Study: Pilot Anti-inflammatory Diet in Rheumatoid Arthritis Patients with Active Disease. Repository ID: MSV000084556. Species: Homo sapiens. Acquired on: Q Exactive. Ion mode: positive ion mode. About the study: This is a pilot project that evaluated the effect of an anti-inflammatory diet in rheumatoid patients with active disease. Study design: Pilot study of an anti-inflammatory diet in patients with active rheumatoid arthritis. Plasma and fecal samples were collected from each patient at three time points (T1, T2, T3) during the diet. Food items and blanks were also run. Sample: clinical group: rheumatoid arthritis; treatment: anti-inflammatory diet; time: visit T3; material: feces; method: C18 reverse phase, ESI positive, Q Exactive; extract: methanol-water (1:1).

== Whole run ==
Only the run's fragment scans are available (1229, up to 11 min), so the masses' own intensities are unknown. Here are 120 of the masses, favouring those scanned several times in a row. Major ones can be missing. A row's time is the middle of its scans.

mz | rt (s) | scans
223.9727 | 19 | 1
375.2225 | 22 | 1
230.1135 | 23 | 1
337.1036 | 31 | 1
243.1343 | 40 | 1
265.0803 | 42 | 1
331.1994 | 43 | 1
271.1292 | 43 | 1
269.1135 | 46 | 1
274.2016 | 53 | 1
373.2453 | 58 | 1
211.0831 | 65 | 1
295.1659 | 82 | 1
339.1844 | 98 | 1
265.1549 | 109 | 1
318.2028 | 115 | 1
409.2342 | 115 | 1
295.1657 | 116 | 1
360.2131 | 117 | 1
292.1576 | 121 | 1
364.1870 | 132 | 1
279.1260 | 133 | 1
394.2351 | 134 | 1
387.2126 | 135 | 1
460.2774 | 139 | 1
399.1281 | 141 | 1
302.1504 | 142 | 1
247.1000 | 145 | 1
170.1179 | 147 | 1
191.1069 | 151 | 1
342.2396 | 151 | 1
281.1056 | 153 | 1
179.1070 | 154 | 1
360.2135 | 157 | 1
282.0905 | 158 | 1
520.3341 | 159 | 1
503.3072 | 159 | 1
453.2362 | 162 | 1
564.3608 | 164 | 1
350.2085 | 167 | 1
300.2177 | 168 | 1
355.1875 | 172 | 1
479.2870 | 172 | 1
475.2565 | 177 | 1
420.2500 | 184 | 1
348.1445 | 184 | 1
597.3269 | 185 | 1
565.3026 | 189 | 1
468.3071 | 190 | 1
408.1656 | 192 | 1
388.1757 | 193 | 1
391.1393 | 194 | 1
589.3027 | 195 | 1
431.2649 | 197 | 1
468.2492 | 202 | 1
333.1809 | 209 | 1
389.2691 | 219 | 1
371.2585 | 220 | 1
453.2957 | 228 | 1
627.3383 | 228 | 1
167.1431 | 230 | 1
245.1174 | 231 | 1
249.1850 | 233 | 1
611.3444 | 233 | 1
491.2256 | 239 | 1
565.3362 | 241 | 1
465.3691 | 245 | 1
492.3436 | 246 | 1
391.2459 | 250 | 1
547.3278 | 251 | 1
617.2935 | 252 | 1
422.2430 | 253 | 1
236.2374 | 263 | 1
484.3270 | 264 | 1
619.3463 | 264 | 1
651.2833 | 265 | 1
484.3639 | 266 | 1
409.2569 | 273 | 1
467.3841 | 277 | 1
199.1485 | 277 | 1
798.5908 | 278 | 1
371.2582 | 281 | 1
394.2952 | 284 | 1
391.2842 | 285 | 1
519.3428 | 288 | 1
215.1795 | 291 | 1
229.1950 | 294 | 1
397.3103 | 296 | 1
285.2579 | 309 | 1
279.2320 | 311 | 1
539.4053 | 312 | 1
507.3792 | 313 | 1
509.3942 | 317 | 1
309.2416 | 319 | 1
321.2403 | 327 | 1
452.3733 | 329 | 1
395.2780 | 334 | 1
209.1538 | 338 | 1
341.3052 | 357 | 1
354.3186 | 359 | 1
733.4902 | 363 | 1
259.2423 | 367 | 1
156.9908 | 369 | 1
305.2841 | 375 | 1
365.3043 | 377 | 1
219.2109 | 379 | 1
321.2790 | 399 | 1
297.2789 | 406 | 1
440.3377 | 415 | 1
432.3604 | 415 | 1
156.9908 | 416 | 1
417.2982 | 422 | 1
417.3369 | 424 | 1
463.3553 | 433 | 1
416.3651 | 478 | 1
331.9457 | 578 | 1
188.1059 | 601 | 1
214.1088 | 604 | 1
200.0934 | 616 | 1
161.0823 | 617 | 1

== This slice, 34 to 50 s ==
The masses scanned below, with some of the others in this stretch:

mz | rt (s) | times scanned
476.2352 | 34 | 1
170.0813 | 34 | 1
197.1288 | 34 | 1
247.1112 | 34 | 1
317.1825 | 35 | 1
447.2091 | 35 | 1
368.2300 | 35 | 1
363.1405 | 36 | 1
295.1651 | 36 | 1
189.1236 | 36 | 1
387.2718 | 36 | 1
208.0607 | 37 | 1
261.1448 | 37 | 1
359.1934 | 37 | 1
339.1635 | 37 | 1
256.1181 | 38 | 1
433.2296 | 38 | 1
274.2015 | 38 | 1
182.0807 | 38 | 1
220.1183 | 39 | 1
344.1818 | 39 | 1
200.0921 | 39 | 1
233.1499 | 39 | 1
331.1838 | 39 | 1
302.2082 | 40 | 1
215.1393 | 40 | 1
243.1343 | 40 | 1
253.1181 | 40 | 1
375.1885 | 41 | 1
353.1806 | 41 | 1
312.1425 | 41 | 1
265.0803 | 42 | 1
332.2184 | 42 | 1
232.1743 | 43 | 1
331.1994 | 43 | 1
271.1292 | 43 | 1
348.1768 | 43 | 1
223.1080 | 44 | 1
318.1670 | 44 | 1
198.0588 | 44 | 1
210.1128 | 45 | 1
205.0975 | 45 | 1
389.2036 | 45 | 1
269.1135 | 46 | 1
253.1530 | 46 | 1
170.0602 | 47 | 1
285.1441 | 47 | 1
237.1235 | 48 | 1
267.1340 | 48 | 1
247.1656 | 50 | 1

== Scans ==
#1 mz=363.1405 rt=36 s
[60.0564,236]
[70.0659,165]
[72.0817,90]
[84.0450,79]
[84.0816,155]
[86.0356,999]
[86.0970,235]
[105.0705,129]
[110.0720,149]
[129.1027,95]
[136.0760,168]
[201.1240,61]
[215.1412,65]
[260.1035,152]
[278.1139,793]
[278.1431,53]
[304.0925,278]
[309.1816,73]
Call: Low-mass fragments fit 136.0760 C8H10NO+, 105.0705 C8H9+, 86.0970 C5H12N+, 84.0816 C5H10N+, 70.0659 C4H8N+. Commonly read as 136.0760 (tyrosine immonium), 86.0970 (leucine or isoleucine immonium), 84.0816 (lysine or pipecolate immonium), though other structures fit.

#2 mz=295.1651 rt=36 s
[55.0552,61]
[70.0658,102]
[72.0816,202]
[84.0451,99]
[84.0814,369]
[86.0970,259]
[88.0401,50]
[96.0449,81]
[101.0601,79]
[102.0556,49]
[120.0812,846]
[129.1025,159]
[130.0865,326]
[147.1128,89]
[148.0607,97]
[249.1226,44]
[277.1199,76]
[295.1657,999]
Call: The ion is C15H23N2O4+.
Ranked candidates for C15H22N2O4 [M+H]+:
  NCCCCC(NC(Cc1ccccc1)C(=O)O)C(=O)O (11%)
  other (89%)

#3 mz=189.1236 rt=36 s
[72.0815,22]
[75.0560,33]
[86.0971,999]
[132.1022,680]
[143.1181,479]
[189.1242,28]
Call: Likely formula C8H16N2O3 ([M+H]+, ion C8H17N2O3+). Likely class: Carboxylic acids and derivatives.
Ranked candidates for C8H16N2O3 [M+H]+:
  Gly-Ile, CCC(C)C(NC(=O)CN)C(=O)O (16%)
  Gly-Leu, CC(C)CC(NC(=O)CN)C(=O)O (12%)
  other (72%)

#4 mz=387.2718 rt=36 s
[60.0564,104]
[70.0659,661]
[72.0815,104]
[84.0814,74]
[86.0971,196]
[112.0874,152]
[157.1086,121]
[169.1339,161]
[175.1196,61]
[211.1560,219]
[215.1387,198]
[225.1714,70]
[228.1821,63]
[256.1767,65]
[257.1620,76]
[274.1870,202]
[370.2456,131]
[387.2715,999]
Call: Fragment formulas: 211.1560 C10H19N4O+, 86.0971 C5H12N+, 70.0659 C4H8N+. Likely formula C17H34N6O4 ([M+H]+, ion C17H35N6O4+).

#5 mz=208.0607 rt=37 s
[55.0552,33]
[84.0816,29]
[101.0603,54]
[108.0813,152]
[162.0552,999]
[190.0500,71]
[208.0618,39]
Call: Likely formula C10H9NO4 ([M+H]+, ion C10H10NO4+).

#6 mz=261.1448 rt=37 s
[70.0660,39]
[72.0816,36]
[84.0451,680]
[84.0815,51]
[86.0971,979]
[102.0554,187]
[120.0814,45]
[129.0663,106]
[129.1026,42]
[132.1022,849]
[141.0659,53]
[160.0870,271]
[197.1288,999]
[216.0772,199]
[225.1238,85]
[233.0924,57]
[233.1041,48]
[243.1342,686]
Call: Fragments: 197.1288 C10H17N2O2+, 86.0971 C5H12N+. Likely formula C11H20N2O5 ([M+H]+, ion C11H21N2O5+). Likely class: Carboxylic acids and derivatives.
Ranked candidates for C11H20N2O5 [M+H]+:
  glutamylisoleucine, CCC(C)C(NC(=O)C(N)CCC(=O)O)C(=O)O (43%)
  Glu-Leu, CC(C)CC(NC(=O)C(N)CCC(=O)O)C(=O)O (3%)
  gamma-Glu-Ile, CCC(C)C(NC(=O)CCC(N)C(=O)O)C(=O)O (3%)
  other (51%)

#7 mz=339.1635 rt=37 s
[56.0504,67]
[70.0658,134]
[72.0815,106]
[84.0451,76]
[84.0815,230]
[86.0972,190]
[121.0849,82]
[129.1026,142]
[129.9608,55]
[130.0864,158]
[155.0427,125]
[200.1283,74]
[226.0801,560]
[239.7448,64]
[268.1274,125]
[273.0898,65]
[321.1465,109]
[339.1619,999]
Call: Low-mass fragments fit 130.0864 C6H12NO2+, 129.1026 C6H13N2O+, 86.0972 C5H12N+, 84.0815 C5H10N+, 70.0658 C4H8N+. Commonly read as 86.0972 (leucine or isoleucine immonium), 84.0815 (lysine or pipecolate immonium), 70.0658 (proline immonium), though other structures fit.

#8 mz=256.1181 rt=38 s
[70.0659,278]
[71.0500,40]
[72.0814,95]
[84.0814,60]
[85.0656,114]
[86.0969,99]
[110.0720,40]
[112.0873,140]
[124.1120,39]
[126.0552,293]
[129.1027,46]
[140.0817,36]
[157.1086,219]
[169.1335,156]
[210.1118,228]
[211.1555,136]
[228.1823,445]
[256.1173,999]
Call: Best ion formula, uncertain: C12H18NO5+.

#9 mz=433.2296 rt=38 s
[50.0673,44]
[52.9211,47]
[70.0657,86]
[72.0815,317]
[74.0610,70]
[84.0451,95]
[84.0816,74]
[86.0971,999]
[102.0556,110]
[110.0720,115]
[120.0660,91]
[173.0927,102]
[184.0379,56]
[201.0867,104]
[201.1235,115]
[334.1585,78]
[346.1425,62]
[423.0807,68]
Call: Likely formula C18H32N4O8 ([M+H]+, ion C18H33N4O8+). This scan alone may not settle the call.

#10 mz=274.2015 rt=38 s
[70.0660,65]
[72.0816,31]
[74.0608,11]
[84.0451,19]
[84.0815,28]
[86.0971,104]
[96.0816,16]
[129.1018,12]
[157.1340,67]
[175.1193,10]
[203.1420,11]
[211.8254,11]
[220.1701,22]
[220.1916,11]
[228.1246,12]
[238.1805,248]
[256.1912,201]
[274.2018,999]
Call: Likely formula C14H27NO4 ([M+H]+, ion C14H28NO4+).

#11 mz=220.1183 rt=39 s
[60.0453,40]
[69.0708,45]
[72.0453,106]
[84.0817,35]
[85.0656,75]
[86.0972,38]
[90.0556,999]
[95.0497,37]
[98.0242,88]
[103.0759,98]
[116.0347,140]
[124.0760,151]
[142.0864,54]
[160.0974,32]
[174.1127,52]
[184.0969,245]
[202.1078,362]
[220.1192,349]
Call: Fragments: 202.1078 C9H16NO4+, 184.0969 C9H14NO3+, 124.0760 C7H10NO+, 90.0556 C3H8NO2+. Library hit: pantothenic acid; C9H17NO5; [M+H]+; OCC(C)(C)C(O)C(=O)NCCC(=O)O. Stereochemistry is not determined. Compound class: Organic oxygen compounds > Organooxygen compounds.

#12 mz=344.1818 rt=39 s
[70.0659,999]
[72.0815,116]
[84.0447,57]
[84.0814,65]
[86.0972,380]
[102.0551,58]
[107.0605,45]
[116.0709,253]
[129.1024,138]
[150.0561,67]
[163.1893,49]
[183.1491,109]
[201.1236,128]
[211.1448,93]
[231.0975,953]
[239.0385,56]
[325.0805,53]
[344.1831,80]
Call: Likely formula C15H25N3O6 ([M+H]+, ion C15H26N3O6+). Likely class: Polypeptides.
Ranked candidates for C15H25N3O6 [M+H]+:
  Ile-Asp-Pro, CCC(C)C(N)C(=O)NC(CC(=O)O)C(=O)N1CCCC1C(=O)O (49%)
  Leu-Asp-Pro, CC(C)CC(N)C(=O)NC(CC(=O)O)C(=O)N1CCCC1C(=O)O (11%)
  other (40%)

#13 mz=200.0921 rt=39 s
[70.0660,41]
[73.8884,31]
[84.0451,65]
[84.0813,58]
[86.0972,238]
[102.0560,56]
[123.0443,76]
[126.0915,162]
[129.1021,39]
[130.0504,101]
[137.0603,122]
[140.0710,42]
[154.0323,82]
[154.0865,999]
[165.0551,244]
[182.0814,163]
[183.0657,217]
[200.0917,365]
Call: Best ion formula, uncertain: C9H14NO4+.

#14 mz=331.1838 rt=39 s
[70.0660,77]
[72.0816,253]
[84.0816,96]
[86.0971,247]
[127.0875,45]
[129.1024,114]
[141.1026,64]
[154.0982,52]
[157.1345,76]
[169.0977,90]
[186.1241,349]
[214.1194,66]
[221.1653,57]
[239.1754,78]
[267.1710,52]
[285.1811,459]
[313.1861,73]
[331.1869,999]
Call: Best ion formula, uncertain: C15H27N2O6+.

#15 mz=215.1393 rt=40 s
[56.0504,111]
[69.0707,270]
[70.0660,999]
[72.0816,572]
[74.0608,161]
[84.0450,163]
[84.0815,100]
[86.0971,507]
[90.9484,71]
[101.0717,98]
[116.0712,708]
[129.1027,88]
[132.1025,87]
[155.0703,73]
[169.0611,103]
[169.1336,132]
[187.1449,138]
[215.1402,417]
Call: The ion is C10H19N2O3+. This scan alone may not settle the call.

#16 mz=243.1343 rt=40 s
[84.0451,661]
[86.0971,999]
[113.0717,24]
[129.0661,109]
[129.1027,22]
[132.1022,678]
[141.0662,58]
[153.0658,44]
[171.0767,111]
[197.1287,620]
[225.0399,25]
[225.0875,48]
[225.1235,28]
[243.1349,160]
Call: Appears at about the same time as scan 6, and together they fit one molecule, C11H20N2O5, as [M+H]+ there and [M+H-H2O]+ here. The ion is then C11H19N2O4+.

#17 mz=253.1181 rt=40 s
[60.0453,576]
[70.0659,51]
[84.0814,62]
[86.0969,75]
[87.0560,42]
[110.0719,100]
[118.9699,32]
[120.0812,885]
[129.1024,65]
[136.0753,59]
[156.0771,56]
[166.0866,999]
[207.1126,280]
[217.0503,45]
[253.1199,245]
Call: Assigned ions: 166.0866 C9H12NO2+, 120.0812 C8H10N+. Putatively Ser-phe (C12H16N2O4, [M+H]+): c1cccc(CC(NC(=O)C(N)CO)C(=O)O)c1. Class: Carboxylic acids and derivatives.

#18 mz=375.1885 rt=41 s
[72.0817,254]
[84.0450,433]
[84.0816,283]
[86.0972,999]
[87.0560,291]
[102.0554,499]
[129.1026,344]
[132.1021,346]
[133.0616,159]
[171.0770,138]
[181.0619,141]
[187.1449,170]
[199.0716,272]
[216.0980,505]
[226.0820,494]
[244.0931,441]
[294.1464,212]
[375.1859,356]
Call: Tentatively Asn-Glu-Ile, CCC(C)C(NC(=O)C(CCC(=O)O)NC(=O)C(N)CC(N)=O)C(=O)O or a related isomer (C15H26N4O7, [M+H]+).
Ranked candidates for C15H26N4O7 [M+H]+:
  Asn-Glu-Ile, CCC(C)C(NC(=O)C(CCC(=O)O)NC(=O)C(N)CC(N)=O)C(=O)O (34%)
  Asn-Glu-Leu, CC(C)CC(NC(=O)C(CCC(=O)O)NC(=O)C(N)CC(N)=O)C(=O)O (3%)
  other (63%)

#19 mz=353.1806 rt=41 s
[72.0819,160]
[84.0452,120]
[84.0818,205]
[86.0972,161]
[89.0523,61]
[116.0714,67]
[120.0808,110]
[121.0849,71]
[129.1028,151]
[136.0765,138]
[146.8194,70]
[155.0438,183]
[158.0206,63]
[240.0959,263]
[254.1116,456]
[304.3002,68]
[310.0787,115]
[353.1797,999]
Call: Likely formula C14H26N4O5 ([M+Na]+, ion C14H26N4NaO5+). Another ion of the same compound would help confirm this.

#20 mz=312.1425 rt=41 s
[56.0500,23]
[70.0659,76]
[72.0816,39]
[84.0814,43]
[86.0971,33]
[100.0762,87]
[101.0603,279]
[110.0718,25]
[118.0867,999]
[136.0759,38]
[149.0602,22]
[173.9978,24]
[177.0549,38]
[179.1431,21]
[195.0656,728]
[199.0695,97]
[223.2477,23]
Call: Low-mass fragments fit 118.0867 C5H12NO2+, 101.0603 C5H9O2+, 100.0762 C5H10NO+, 70.0659 C4H8N+.

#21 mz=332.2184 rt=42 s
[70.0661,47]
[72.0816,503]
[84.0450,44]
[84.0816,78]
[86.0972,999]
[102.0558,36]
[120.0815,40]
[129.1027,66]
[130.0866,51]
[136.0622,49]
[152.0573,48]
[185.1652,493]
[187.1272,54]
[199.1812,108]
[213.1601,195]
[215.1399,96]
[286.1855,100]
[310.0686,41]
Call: Likely formula C15H29N3O5 ([M+H]+, ion C15H30N3O5+).
Ranked candidates for C15H29N3O5 [M+H]+:
  Leu-Val-Thr, CC(C)CC(N)C(=O)NC(C(=O)NC(C(=O)O)C(C)O)C(C)C (9%)
  Ile-Val-Thr, CCC(C)C(N)C(=O)NC(C(=O)NC(C(=O)O)C(C)O)C(C)C (3%)
  other (88%)

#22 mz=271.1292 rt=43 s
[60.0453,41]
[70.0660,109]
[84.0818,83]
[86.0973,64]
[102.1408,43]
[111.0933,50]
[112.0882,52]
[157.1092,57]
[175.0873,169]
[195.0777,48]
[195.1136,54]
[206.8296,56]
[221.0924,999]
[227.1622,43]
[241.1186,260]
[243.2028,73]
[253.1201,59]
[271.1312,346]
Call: The ion is C12H19N2O5+.
Ranked candidates for C12H18N2O5 [M+H]+:
  COC1=C(NCCO)C=C(CO)CC1=NCC(=O)O (in silico) (5%)
  COC1=C(N2CC2)CC(O)(CO)CC1=NCC(=O)O (in silico) (5%)
  CC=C(N=C1CC(O)(CO)CC(N)=C1OC)C(=O)O (4%)
  other (86%)

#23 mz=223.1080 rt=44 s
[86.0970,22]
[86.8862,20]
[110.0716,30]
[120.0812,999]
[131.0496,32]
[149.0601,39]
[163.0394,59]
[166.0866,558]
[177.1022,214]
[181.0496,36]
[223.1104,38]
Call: Fragment formulas: 166.0866 C9H12NO2+, 120.0812 C8H10N+. C11H14N2O3, seen as [M+H]+. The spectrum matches Glycyl-L-phenylalanine, O=C(O)C(Cc1ccccc1)NC(=O)CN (MSI level 2). Belongs to Organic acids and derivatives > Carboxylic acids and derivatives.

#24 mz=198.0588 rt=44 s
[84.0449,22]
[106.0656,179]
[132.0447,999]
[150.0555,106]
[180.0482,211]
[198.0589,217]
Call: Best ion formula, uncertain: C9H12NO2S+.

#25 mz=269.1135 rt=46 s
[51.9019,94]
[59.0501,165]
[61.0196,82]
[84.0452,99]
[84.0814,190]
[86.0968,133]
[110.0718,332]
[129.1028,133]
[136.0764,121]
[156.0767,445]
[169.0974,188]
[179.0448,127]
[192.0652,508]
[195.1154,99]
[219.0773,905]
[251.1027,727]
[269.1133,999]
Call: The ion is C12H17N2O5+.

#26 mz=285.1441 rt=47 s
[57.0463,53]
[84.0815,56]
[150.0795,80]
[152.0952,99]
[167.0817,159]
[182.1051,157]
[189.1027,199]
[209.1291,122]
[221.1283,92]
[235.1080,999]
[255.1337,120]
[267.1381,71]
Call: Likely formula C13H20N2O5 ([M+H]+, ion C13H21N2O5+).

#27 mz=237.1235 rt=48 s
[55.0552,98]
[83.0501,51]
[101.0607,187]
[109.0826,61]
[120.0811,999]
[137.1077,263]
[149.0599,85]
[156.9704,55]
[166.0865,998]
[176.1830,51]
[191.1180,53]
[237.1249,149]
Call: Likely formula C12H16N2O3 ([M+H]+, ion C12H17N2O3+). Likely class: Carboxylic acids and derivatives.
Ranked candidates for C12H16N2O3 [M+H]+:
  Ala-phe, CC(N)C(=O)NC(Cc1ccccc1)C(=O)O (30%)
  other (70%)

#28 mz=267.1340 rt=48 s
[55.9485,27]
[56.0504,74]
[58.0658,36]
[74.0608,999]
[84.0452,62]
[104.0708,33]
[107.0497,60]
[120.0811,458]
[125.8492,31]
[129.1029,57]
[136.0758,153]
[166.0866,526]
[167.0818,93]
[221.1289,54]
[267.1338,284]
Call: [M+H]+, C13H18N2O4, CC(O)C(N)C(=O)NC(Cc1ccccc1)C(=O)O, H-Thr-Phe-OH [level 2]

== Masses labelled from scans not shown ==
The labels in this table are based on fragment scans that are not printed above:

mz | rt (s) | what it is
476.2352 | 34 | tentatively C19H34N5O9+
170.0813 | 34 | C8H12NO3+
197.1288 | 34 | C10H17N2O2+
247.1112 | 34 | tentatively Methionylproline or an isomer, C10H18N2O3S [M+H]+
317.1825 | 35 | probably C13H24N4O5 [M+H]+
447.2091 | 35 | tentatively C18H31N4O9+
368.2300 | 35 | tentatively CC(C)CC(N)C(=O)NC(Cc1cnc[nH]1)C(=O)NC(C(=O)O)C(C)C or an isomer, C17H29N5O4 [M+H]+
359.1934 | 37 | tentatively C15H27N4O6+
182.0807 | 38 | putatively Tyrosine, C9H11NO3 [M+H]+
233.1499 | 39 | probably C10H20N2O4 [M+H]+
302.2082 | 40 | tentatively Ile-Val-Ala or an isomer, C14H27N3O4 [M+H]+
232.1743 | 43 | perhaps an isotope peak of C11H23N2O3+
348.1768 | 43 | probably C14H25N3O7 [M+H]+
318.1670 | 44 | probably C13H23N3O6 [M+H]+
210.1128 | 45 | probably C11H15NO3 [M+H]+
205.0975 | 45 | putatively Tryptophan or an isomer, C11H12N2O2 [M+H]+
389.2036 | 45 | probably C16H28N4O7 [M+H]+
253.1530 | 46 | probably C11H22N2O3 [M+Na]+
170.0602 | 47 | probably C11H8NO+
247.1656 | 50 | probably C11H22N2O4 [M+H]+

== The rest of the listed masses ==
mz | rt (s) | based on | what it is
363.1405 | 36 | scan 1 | unknown
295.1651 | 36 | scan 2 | C15H23N2O4+
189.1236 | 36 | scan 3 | probably C8H16N2O3 [M+H]+
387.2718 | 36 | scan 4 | probably C17H34N6O4 [M+H]+
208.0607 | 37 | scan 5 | probably C10H9NO4 [M+H]+
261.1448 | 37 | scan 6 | probably C11H20N2O5 [M+H]+
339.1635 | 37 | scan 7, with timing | probably [M+Na]+ of the molecule that gives 317.1825 (C13H24N4O5)
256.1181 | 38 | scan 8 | tentatively C12H18NO5+
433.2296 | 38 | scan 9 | probably C18H32N4O8 [M+H]+
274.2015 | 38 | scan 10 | probably C14H27NO4 [M+H]+
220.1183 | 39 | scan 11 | putatively pantothenic acid, C9H17NO5 [M+H]+
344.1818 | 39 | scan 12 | probably C15H25N3O6 [M+H]+
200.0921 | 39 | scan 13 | tentatively C9H14NO4+
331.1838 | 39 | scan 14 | tentatively C15H27N2O6+
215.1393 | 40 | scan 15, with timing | probably [M+H-H2O]+ of the molecule that gives 233.1499 (C10H20N2O4)
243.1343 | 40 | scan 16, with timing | probably [M+H-H2O]+ of the molecule that gives 261.1448 (C11H20N2O5)
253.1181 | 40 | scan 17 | putatively Ser-phe, C12H16N2O4 [M+H]+
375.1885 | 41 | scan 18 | tentatively Asn-Glu-Ile or an isomer, C15H26N4O7 [M+H]+
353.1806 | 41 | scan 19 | probably C14H26N4O5 [M+Na]+
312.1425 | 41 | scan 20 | unknown
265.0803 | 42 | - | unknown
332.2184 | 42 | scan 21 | probably C15H29N3O5 [M+H]+
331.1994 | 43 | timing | probably [M+H]+ of the molecule that gives 353.1806 (C14H26N4O5)
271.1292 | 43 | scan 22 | C12H19N2O5+
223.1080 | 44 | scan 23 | putatively Glycyl-L-phenylalanine, C11H14N2O3 [M+H]+
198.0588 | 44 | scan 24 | tentatively C9H12NO2S+
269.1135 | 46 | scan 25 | C12H17N2O5+
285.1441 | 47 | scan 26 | probably C13H20N2O5 [M+H]+
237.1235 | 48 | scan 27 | probably C12H16N2O3 [M+H]+
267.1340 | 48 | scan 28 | putatively H-Thr-Phe-OH, C13H18N2O4 [M+H]+

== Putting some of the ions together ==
- At 35 s, 2 masses probably come from one molecule, C13H24N4O5: 317.1825 [M+H]+ and 339.1635 [M+Na]+.
- At 37 s, 2 masses probably come from one molecule, C11H20N2O5: 261.1448 [M+H]+ and 243.1343 [M+H-H2O]+.
- At 39 s, 2 masses probably come from one molecule, C10H20N2O4: 233.1499 [M+H]+ and 215.1393 [M+H-H2O]+.
- At 41 s, 2 masses probably come from one molecule, C14H26N4O5: 353.1806 [M+Na]+ and 331.1994 [M+H]+.